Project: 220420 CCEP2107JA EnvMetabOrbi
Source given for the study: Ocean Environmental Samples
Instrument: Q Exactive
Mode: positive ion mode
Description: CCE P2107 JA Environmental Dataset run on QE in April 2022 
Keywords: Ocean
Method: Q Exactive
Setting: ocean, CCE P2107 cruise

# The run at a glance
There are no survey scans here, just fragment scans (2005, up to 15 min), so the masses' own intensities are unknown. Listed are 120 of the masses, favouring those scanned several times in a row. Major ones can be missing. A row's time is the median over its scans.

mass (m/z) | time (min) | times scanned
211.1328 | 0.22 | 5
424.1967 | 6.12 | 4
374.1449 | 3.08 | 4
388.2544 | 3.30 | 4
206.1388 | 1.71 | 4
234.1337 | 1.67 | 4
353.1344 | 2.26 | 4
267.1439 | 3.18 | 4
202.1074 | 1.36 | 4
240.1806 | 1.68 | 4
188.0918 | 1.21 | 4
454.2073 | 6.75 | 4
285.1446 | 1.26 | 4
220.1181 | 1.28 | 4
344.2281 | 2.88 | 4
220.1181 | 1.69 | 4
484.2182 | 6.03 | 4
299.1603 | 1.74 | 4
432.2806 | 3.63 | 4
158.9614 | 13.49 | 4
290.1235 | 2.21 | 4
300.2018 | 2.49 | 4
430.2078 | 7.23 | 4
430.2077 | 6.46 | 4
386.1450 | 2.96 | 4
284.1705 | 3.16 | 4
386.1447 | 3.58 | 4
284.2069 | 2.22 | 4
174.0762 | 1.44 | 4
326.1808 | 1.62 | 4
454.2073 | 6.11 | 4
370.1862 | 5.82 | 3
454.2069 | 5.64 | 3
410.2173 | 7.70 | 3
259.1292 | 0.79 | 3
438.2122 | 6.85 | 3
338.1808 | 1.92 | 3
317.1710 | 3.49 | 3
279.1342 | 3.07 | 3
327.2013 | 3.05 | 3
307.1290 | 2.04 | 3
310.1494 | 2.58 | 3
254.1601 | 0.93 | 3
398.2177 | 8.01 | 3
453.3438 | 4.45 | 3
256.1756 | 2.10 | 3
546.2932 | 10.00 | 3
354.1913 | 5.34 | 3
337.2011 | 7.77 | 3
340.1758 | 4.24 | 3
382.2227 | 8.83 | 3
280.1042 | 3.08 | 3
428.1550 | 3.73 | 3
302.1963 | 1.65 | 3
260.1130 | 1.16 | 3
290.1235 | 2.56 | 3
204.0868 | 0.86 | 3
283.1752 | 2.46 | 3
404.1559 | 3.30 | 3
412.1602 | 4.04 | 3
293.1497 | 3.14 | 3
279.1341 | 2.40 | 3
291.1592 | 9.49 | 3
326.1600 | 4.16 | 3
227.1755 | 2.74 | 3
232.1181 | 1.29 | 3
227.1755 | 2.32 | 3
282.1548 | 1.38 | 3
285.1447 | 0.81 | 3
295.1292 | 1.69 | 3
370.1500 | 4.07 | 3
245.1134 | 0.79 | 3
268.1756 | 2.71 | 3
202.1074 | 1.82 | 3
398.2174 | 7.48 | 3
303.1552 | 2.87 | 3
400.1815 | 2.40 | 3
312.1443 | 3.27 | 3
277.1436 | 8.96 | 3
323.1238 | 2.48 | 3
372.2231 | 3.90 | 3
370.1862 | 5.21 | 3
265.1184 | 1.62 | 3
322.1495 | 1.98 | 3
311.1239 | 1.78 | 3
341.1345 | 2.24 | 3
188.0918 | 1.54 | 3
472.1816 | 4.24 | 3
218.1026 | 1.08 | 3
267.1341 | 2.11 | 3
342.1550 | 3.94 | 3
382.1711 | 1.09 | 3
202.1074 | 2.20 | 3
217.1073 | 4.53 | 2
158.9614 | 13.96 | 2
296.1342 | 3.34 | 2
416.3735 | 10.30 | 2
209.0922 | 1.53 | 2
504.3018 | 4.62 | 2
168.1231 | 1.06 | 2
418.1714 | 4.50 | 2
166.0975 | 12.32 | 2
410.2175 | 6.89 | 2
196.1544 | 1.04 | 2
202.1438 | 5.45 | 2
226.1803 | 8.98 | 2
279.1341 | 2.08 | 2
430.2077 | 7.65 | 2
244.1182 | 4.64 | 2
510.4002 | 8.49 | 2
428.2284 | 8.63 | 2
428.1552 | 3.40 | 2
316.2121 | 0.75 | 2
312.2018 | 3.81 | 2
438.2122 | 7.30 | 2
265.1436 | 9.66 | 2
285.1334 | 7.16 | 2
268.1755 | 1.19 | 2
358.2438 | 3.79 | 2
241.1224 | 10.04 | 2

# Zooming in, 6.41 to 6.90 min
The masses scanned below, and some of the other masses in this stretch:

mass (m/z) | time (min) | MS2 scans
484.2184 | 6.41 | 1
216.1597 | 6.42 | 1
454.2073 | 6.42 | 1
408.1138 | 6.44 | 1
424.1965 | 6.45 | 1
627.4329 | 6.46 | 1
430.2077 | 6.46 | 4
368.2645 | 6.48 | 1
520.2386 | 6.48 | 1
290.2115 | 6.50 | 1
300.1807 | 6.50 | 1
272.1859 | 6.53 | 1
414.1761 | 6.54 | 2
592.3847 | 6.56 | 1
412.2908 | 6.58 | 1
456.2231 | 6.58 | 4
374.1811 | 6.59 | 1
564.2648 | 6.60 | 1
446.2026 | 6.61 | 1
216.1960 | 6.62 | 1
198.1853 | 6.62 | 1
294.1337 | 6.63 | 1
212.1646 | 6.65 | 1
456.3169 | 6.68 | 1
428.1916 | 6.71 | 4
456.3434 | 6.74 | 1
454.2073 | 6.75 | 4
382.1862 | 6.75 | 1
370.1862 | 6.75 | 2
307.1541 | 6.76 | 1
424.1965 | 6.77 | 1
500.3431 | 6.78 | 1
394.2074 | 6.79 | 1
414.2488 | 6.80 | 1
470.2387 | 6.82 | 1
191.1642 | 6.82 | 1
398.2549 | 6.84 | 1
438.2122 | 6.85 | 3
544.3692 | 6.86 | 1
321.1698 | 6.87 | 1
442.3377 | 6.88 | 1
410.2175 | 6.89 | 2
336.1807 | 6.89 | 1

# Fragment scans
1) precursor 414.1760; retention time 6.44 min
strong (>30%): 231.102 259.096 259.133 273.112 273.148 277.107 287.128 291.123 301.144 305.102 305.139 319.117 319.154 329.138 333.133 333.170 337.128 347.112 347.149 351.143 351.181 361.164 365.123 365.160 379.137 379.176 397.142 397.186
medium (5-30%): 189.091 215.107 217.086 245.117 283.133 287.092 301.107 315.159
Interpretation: Likely formula C19H24O9 ([M+NH4]+, ion C19H28NO9+).
Annotated peaks: 189.091 = C12H13O2+; 215.107 = C14H15O2+; 217.086 = C13H13O3+; 231.102 = C14H15O3+; 245.117 = C15H17O3+; 259.133 = C16H19O3+; 273.112 = C16H17O4+; 273.148 = C17H21O3+; 277.107 = C15H17O5+; 283.133 = C18H19O3+; 287.092 = C16H15O5+; 287.128 = C17H19O4+; 291.123 = C16H19O5+; 301.107 = C17H17O5+; 301.144 = C18H21O4+; 305.102 = C16H17O6+; 305.139 = C17H21O5+; 319.117 = C17H19O6+; 319.154 = C18H23O5+ (CH5NO4 lost); 333.133 = C18H21O6+; 337.128 = C17H21O7+ (C2H7NO2 lost); 347.112 = C18H19O7+; 351.143 = C18H23O7+ (CH5NO2 lost); 365.123 = C18H21O8+

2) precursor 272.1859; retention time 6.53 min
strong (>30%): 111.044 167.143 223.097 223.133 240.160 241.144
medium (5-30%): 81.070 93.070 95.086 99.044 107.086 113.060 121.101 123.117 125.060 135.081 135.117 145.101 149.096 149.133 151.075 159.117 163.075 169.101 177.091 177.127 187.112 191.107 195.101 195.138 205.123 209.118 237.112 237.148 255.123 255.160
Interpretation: The ion is C14H26NO4+.
Annotated peaks: 81.070 = C6H9+; 93.070 = C7H9+; 95.086 = C7H11+; 99.044 = C5H7O2+; 107.086 = C8H11+; 111.044 = C6H7O2+; 113.060 = C6H9O2+; 121.101 = C9H13+; 123.117 = C9H15+; 125.060 = C7H9O2+; 135.081 = C9H11O+; 135.117 = C10H15+; 145.101 = C11H13+; 149.096 = C10H13O+; 149.133 = C11H17+; 159.117 = C12H15+; 167.143 = C11H19O+; 169.101 = C13H13+; 177.091 = C11H13O2+; 177.127 = C12H17O+; 187.112 = C13H15O+; 191.107 = C12H15O2+; 195.101 = C11H15O3+; 195.138 = C12H19O2+ (C2H7NO2 lost); 205.123 = C13H17O2+; 209.118 = C12H17O3+; 223.133 = C13H19O3+; 237.148 = C14H21O3+ (H2O + NH3 lost); 240.160 = C13H22NO3+ (CH4O lost); 241.144 = C13H21O4+ (CH5N lost); 255.160 = C14H23O4+ (NH3 lost)

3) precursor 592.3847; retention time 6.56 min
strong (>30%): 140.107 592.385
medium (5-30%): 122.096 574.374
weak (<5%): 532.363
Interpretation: The ion is C33H54NO8+.
Annotated peaks: 122.096 = C8H12N+; 140.107 = C8H14NO+; 532.363 = C31H50NO6+ (C2H4O2 lost); 574.374 = C33H52NO7+ (H2O lost); 592.385 = precursor

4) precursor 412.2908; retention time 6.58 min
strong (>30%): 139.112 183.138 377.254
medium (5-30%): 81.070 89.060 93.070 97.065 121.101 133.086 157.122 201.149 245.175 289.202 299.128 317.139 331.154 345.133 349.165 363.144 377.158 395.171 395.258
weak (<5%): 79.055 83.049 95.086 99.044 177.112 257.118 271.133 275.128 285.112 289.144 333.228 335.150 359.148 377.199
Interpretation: Likely formula C19H38O8 ([M+NH4]+, ion C19H42NO8+).
Annotated peaks: 81.070 = C6H9+; 89.060 = C4H9O2+; 93.070 = C7H9+; 95.086 = C7H11+; 97.065 = C6H9O+; 99.044 = C5H7O2+; 121.101 = C9H13+; 133.086 = C6H13O3+; 139.112 = C9H15O+; 157.122 = C9H17O2+; 183.138 = C11H19O2+; 201.149 = C11H21O3+; 377.254 = C19H37O7+ (H2O + NH3 lost)

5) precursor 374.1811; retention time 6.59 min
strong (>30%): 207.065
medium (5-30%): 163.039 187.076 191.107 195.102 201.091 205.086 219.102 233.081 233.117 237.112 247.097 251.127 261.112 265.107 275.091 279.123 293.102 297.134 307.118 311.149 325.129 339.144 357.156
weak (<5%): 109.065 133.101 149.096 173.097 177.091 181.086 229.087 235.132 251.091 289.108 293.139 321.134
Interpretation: Tentative composition C17H28NO8+. Much of the strong signal is not assigned to this ion.

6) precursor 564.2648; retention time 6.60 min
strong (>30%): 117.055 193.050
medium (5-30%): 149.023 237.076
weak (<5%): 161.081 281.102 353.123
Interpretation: C25H42NO13+ fits the precursor's mass; [M+NH4]+ of C25H38O13. Structure not assigned.
Annotated peaks: 117.055 = C5H9O3+; 149.023 = C8H5O3+; 193.050 = C10H9O4+; 237.076 = C12H13O5+

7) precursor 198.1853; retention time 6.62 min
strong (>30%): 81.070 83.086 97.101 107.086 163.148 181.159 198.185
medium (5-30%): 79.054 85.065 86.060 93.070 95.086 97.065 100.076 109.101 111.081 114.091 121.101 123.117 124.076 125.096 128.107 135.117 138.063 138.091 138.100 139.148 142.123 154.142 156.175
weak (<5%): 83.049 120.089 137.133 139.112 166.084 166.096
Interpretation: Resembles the [M+H-H2O]+ spectrum of 3-hydroxylauric acid (CCCCCCCCCC(O)CC(=O)O, m/z 199.1693); the precursor differs by +HN -O. Ion formula C12H24NO+. Probably O replaced by NH (such as acid to amide); the site is not known.
Annotated peaks: 79.054 = C6H7+; 81.070 = C6H9+; 83.049 = C5H7O+; 83.086 = C6H11+; 85.065 = C5H9O+; 86.060 = C4H8NO+; 93.070 = C7H9+; 95.086 = C7H11+; 97.065 = C6H9O+; 97.101 = C7H13+; 100.076 = C5H10NO+ (C7H14 lost); 107.086 = C8H11+; 109.101 = C8H13+ (C4H11NO lost); 111.081 = C7H11O+ (C5H13N lost); 114.091 = C6H12NO+ (C6H12 lost); 121.101 = C9H13+; 123.117 = C9H15+ (C3H9NO lost); 125.096 = C8H13O+ (C4H11N lost); 128.107 = C7H14NO+ (C5H10 lost); 135.117 = C10H15+; 137.133 = C10H17+ (C2H7NO lost); 139.112 = C9H15O+ (C3H9N lost); 139.148 = C10H19+ (C2H5NO lost); 142.123 = C8H16NO+ (C4H8 lost); 163.148 = C12H19+ (H2O + NH3 lost); 181.159 = C12H21O+ (NH3 lost); 198.185 = precursor

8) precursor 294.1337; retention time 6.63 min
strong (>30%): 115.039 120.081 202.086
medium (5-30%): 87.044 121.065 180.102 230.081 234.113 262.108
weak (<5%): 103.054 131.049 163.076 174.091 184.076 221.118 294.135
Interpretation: The ion is C15H20NO5+.
Annotated peaks: 87.044 = C4H7O2+; 115.039 = C5H7O3+; 120.081 = C8H10N+; 121.065 = C8H9O+; 131.049 = C9H7O+; 180.102 = C10H14NO2+; 202.086 = C12H12NO2+ (C3H8O3 lost); 230.081 = C13H12NO3+; 234.113 = C13H16NO3+ (C2H4O2 lost); 262.108 = C14H16NO4+ (CH4O lost); 294.135 = precursor

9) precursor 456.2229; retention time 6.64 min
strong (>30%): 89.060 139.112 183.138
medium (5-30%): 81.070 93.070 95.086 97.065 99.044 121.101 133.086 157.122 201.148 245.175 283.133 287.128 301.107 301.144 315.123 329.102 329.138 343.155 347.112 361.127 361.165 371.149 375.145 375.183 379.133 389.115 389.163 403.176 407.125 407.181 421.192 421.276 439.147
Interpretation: Likely formula C22H30O9 ([M+NH4]+, ion C22H34NO9+).
Structure candidates for C22H30O9 [M+NH4]+, most likely first: COC1C(=O)OC2OC34C(=O)OC5CC(C(C)(C)C)C21C53CC1OC(O)C(C)C14OC, p=10%; other, p=90%
Annotated peaks: 81.070 = C6H9+; 89.060 = C4H9O2+; 93.070 = C7H9+; 95.086 = C7H11+; 97.065 = C6H9O+; 99.044 = C5H7O2+; 121.101 = C9H13+; 133.086 = C6H13O3+; 139.112 = C9H15O+; 157.122 = C9H17O2+; 183.138 = C11H19O2+; 201.148 = C11H21O3+; 245.175 = C13H25O4+; 329.138 = C19H21O5+; 343.155 = C20H23O5+; 361.165 = C20H25O6+; 371.149 = C21H23O6+; 375.145 = C20H23O7+; 403.176 = C22H27O7+ (2 H2O + NH3 lost)

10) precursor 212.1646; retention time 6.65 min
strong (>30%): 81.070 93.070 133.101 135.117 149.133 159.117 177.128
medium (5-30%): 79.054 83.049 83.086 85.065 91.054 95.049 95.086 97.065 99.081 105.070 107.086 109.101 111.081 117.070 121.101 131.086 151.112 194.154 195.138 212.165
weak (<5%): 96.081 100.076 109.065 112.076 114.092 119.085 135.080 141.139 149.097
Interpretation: The ion is C12H22NO2+.
Annotated peaks: 79.054 = C6H7+; 81.070 = C6H9+; 83.049 = C5H7O+; 83.086 = C6H11+; 85.065 = C5H9O+; 91.054 = C7H7+; 93.070 = C7H9+; 95.049 = C6H7O+; 95.086 = C7H11+; 97.065 = C6H9O+; 99.081 = C6H11O+; 100.076 = C5H10NO+; 105.070 = C8H9+; 107.086 = C8H11+; 109.065 = C7H9O+; 109.101 = C8H13+; 111.081 = C7H11O+; 117.070 = C9H9+; 121.101 = C9H13+ (C3H9NO2 lost); 131.086 = C10H11+; 133.101 = C10H13+; 135.117 = C10H15+ (C2H7NO2 lost); 149.133 = C11H17+ (CH5NO2 lost); 151.112 = C10H15O+ (C2H7NO lost); 159.117 = C12H15+ (2 H2O + NH3 lost); 177.128 = C12H17O+ (H2O + NH3 lost); 194.154 = C12H20NO+ (H2O lost); 195.138 = C12H19O2+ (NH3 lost); 212.165 = precursor

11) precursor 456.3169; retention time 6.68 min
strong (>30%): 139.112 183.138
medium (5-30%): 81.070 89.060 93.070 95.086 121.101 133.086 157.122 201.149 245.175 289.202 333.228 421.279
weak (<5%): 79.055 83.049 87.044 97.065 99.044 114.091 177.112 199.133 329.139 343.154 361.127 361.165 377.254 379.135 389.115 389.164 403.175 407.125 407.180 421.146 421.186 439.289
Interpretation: Likely formula C21H42O9 ([M+NH4]+, ion C21H46NO9+).
Structure candidates for C21H42O9 [M+NH4]+, most likely first: O=C(CCCCCCCCO)OCCOCCOCCOCCOCCOCCO (in silico), p=7%; O=C(O)CCCCCCCCOCCOCCOCCOCCOCCOCCO (in silico), p=3%; other, p=90%
Annotated peaks: 81.070 = C6H9+; 89.060 = C4H9O2+; 93.070 = C7H9+; 95.086 = C7H11+; 97.065 = C6H9O+; 121.101 = C9H13+; 133.086 = C6H13O3+; 139.112 = C9H15O+; 157.122 = C9H17O2+; 177.112 = C8H17O4+; 183.138 = C11H19O2+; 201.149 = C11H21O3+; 245.175 = C13H25O4+; 421.279 = C21H41O8+ (H2O + NH3 lost)

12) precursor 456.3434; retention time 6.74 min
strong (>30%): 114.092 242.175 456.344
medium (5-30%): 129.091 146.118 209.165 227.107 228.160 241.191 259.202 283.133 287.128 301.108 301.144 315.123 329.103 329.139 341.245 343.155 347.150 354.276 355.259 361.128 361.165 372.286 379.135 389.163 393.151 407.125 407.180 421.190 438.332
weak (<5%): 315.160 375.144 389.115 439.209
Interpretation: Likely formula C24H45N3O5 ([M+H]+, ion C24H46N3O5+).
Annotated peaks: 114.092 = C6H12NO+; 129.091 = C7H13O2+; 146.118 = C7H16NO2+; 209.165 = C12H21N2O+; 227.107 = C15H15O2+; 228.160 = C12H22NO3+; 241.191 = C13H25N2O2+; 242.175 = C13H24NO3+; 259.202 = C13H27N2O3+; 341.245 = C18H33N2O4+; 354.276 = C19H36N3O3+; 355.259 = C19H35N2O4+; 372.286 = C19H38N3O4+ (C5H8O lost); 456.344 = precursor

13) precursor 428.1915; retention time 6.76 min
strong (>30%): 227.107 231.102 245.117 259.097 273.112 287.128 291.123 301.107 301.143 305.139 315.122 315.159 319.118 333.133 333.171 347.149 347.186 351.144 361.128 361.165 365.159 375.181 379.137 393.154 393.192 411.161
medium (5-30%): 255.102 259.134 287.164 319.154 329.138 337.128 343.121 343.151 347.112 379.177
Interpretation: Likely formula C20H26O9 ([M+NH4]+, ion C20H30NO9+).
Annotated peaks: 227.107 = C15H15O2+; 231.102 = C14H15O3+; 245.117 = C15H17O3+; 259.134 = C16H19O3+; 287.128 = C17H19O4+; 287.164 = C18H23O3+; 291.123 = C16H19O5+; 301.107 = C17H17O5+; 301.143 = C18H21O4+; 305.139 = C17H21O5+; 315.122 = C18H19O5+; 315.159 = C19H23O4+; 319.118 = C17H19O6+; 319.154 = C18H23O5+; 329.138 = C19H21O5+; 333.133 = C18H21O6+; 333.171 = C19H25O5+ (CH5NO4 lost); 337.128 = C17H21O7+ (C3H9NO2 lost); 347.112 = C18H19O7+; 347.149 = C19H23O6+; 351.144 = C18H23O7+ (C2H7NO2 lost); 361.128 = C19H21O7+; 365.159 = C19H25O7+ (CH5NO2 lost); 393.154 = C20H25O8+ (H2O + NH3 lost)

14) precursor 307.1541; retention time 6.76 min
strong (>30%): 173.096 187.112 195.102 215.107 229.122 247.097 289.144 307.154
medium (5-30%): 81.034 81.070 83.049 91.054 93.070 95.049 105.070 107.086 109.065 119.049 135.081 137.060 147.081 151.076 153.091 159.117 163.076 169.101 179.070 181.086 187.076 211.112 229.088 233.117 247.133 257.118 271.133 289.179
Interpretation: The ion is C17H23O5+.
Annotated peaks: 81.034 = C5H5O+; 81.070 = C6H9+; 83.049 = C5H7O+; 91.054 = C7H7+; 93.070 = C7H9+; 95.049 = C6H7O+; 105.070 = C8H9+; 107.086 = C8H11+; 109.065 = C7H9O+; 119.049 = C8H7O+; 135.081 = C9H11O+; 137.060 = C8H9O2+; 147.081 = C10H11O+; 151.076 = C9H11O2+; 153.091 = C9H13O2+; 159.117 = C12H15+; 163.076 = C10H11O2+; 169.101 = C13H13+; 173.096 = C12H13O+; 179.070 = C10H11O3+; 181.086 = C10H13O3+; 187.076 = C12H11O2+; 187.112 = C13H15O+; 195.102 = C11H15O3+; 211.112 = C15H15O+; 215.107 = C14H15O2+ (C3H8O3 lost); 229.122 = C15H17O2+ (C2H6O3 lost); 233.117 = C14H17O3+ (C3H6O2 lost); 247.097 = C14H15O4+ (C3H8O lost); 247.133 = C15H19O3+ (C2H4O2 lost); 257.118 = C16H17O3+; 271.133 = C17H19O3+ (2 H2O lost); 289.144 = C17H21O4+ (H2O lost); 307.154 = precursor

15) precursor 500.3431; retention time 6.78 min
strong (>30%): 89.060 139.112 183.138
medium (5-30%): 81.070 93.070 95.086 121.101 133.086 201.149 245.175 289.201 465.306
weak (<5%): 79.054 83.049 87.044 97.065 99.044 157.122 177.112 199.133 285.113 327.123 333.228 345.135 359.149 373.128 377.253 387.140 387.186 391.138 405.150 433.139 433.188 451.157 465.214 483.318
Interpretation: Likely formula C23H46O10 ([M+NH4]+, ion C23H50NO10+).
Annotated peaks: 81.070 = C6H9+; 89.060 = C4H9O2+; 93.070 = C7H9+; 95.086 = C7H11+; 97.065 = C6H9O+; 99.044 = C5H7O2+; 121.101 = C9H13+; 133.086 = C6H13O3+; 139.112 = C9H15O+; 157.122 = C9H17O2+; 177.112 = C8H17O4+; 183.138 = C11H19O2+; 199.133 = C11H19O3+; 201.149 = C11H21O3+; 245.175 = C13H25O4+; 465.306 = C23H45O9+ (H2O + NH3 lost)

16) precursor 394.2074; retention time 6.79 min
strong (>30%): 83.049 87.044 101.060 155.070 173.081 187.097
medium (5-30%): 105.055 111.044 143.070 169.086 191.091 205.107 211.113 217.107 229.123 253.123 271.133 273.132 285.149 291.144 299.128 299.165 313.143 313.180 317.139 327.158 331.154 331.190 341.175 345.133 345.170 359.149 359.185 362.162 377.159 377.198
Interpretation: Likely formula C17H28O9 ([M+NH4]+, ion C17H32NO9+). Likely class: Carboxylic acids and derivatives.
Structure candidates for C17H28O9 [M+NH4]+, most likely first: CCC(O)CC(=O)OC(C)CC(=O)OC(C)CC(=O)OC(C)CC(=O)O (in silico), p=9%; COC(=O)CC(C)OC(=O)CC(C)OC(=O)CC(C)OC(=O)CC(C)O (in silico), p=3%; other, p=88%
Annotated peaks: 83.049 = C5H7O+; 87.044 = C4H7O2+; 101.060 = C5H9O2+; 105.055 = C4H9O3+; 111.044 = C6H7O2+; 143.070 = C7H11O3+; 155.070 = C8H11O3+; 169.086 = C9H13O3+; 173.081 = C8H13O4+; 187.097 = C9H15O4+; 191.091 = C8H15O5+; 205.107 = C9H17O5+; 211.113 = C15H15O+; 217.107 = C10H17O5+; 229.123 = C15H17O2+; 291.144 = C13H23O7+

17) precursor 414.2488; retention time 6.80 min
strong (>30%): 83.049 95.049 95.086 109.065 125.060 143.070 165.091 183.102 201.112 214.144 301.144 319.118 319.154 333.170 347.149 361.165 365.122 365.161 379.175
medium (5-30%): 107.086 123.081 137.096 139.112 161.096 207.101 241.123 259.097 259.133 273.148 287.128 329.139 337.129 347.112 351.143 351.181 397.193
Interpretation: The ion is C21H36NO7+.
Annotated peaks: 83.049 = C5H7O+; 95.049 = C6H7O+; 95.086 = C7H11+; 107.086 = C8H11+; 109.065 = C7H9O+; 123.081 = C8H11O+; 125.060 = C7H9O2+; 137.096 = C9H13O+; 139.112 = C9H15O+; 143.070 = C7H11O3+; 161.096 = C11H13O+; 165.091 = C10H13O2+; 183.102 = C10H15O3+; 201.112 = C10H17O4+; 207.101 = C12H15O3+; 214.144 = C11H20NO3+; 301.144 = C18H21O4+; 319.154 = C18H23O5+; 333.170 = C19H25O5+; 351.181 = C19H27O6+

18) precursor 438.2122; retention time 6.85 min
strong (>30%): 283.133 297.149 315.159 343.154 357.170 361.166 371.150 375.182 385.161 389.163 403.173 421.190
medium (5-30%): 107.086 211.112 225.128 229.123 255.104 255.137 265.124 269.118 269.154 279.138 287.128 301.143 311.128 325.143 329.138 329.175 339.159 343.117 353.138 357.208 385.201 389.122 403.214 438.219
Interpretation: Likely formula C22H28O8 ([M+NH4]+, ion C22H32NO8+).
Annotated peaks: 107.086 = C8H11+; 211.112 = C15H15O+; 225.128 = C16H17O+; 229.123 = C15H17O2+; 269.154 = C18H21O2+; 279.138 = C19H19O2+; 287.128 = C17H19O4+; 297.149 = C19H21O3+; 301.143 = C18H21O4+; 311.128 = C19H19O4+; 315.159 = C19H23O4+; 325.143 = C20H21O4+; 329.138 = C19H21O5+; 329.175 = C20H25O4+; 339.159 = C21H23O4+; 343.154 = C20H23O5+; 353.138 = C21H21O5+; 357.170 = C21H25O5+; 371.150 = C21H23O6+

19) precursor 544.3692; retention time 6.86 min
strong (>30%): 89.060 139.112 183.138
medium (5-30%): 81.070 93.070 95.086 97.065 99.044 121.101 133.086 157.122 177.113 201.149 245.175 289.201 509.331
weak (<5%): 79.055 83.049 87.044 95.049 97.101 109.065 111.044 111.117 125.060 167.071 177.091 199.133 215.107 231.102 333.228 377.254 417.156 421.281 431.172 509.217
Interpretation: Likely formula C25H50O11 ([M+NH4]+, ion C25H54NO11+).
Annotated peaks: 79.055 = C6H7+; 81.070 = C6H9+; 89.060 = C4H9O2+; 93.070 = C7H9+; 95.086 = C7H11+; 97.065 = C6H9O+; 99.044 = C5H7O2+; 121.101 = C9H13+; 133.086 = C6H13O3+; 139.112 = C9H15O+; 157.122 = C9H17O2+; 177.113 = C8H17O4+; 183.138 = C11H19O2+; 199.133 = C11H19O3+; 201.149 = C11H21O3+; 245.175 = C13H25O4+; 289.201 = C15H29O5+; 509.331 = C25H49O10+ (H2O + NH3 lost)

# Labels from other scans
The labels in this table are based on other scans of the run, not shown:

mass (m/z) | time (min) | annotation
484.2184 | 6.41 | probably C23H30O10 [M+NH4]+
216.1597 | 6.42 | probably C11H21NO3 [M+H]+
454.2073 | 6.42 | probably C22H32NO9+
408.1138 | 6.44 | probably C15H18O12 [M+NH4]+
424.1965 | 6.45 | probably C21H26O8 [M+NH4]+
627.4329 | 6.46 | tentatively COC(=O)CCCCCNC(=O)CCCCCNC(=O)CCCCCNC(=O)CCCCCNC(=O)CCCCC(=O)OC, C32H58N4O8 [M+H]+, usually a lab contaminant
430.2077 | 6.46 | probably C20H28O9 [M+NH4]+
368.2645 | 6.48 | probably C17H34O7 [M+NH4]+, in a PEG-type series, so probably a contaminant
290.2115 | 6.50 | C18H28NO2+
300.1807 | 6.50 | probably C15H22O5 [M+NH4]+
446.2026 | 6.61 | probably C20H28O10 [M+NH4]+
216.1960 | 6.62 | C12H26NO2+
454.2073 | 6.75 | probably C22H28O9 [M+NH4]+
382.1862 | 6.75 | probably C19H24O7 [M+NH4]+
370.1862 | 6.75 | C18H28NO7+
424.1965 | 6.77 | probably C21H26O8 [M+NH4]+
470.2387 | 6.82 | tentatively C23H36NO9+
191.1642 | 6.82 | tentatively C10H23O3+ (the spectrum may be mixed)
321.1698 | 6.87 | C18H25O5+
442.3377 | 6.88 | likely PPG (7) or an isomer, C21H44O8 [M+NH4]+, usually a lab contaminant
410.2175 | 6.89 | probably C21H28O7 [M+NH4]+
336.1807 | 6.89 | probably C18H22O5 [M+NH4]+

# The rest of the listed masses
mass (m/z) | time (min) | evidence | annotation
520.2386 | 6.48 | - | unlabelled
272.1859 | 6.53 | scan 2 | C14H26NO4+
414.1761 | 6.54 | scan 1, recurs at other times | probably C19H24O9 [M+NH4]+ (perhaps background, or a peak's tail)
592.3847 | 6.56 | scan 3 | C33H54NO8+
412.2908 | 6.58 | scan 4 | probably C19H38O8 [M+NH4]+, in a PEG-type series, so probably a contaminant
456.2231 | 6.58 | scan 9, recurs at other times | probably C22H30O9 [M+NH4]+ (perhaps background, or a peak's tail)
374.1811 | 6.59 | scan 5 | tentatively C17H28NO8+ (the spectrum may be mixed)
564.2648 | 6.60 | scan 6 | probably C25H38O13 [M+NH4]+
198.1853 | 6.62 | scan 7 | C12H24NO+
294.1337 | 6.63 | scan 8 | C15H20NO5+
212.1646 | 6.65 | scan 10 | C12H22NO2+
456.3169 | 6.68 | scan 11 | probably C21H42O9 [M+NH4]+, in a PEG-type series, so probably a contaminant
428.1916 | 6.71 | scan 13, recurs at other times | probably C20H26O9 [M+NH4]+ (perhaps background, or a peak's tail)
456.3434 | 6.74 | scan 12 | probably C24H45N3O5 [M+H]+
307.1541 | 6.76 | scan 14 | C17H23O5+
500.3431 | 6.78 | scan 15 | probably C23H46O10 [M+NH4]+, in a PEG-type series, so probably a contaminant
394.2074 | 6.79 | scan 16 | probably C17H28O9 [M+NH4]+
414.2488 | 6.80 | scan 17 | C21H36NO7+
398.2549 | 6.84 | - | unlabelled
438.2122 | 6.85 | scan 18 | probably C22H28O8 [M+NH4]+
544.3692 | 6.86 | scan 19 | probably C25H50O11 [M+NH4]+, in a PEG-type series, so probably a contaminant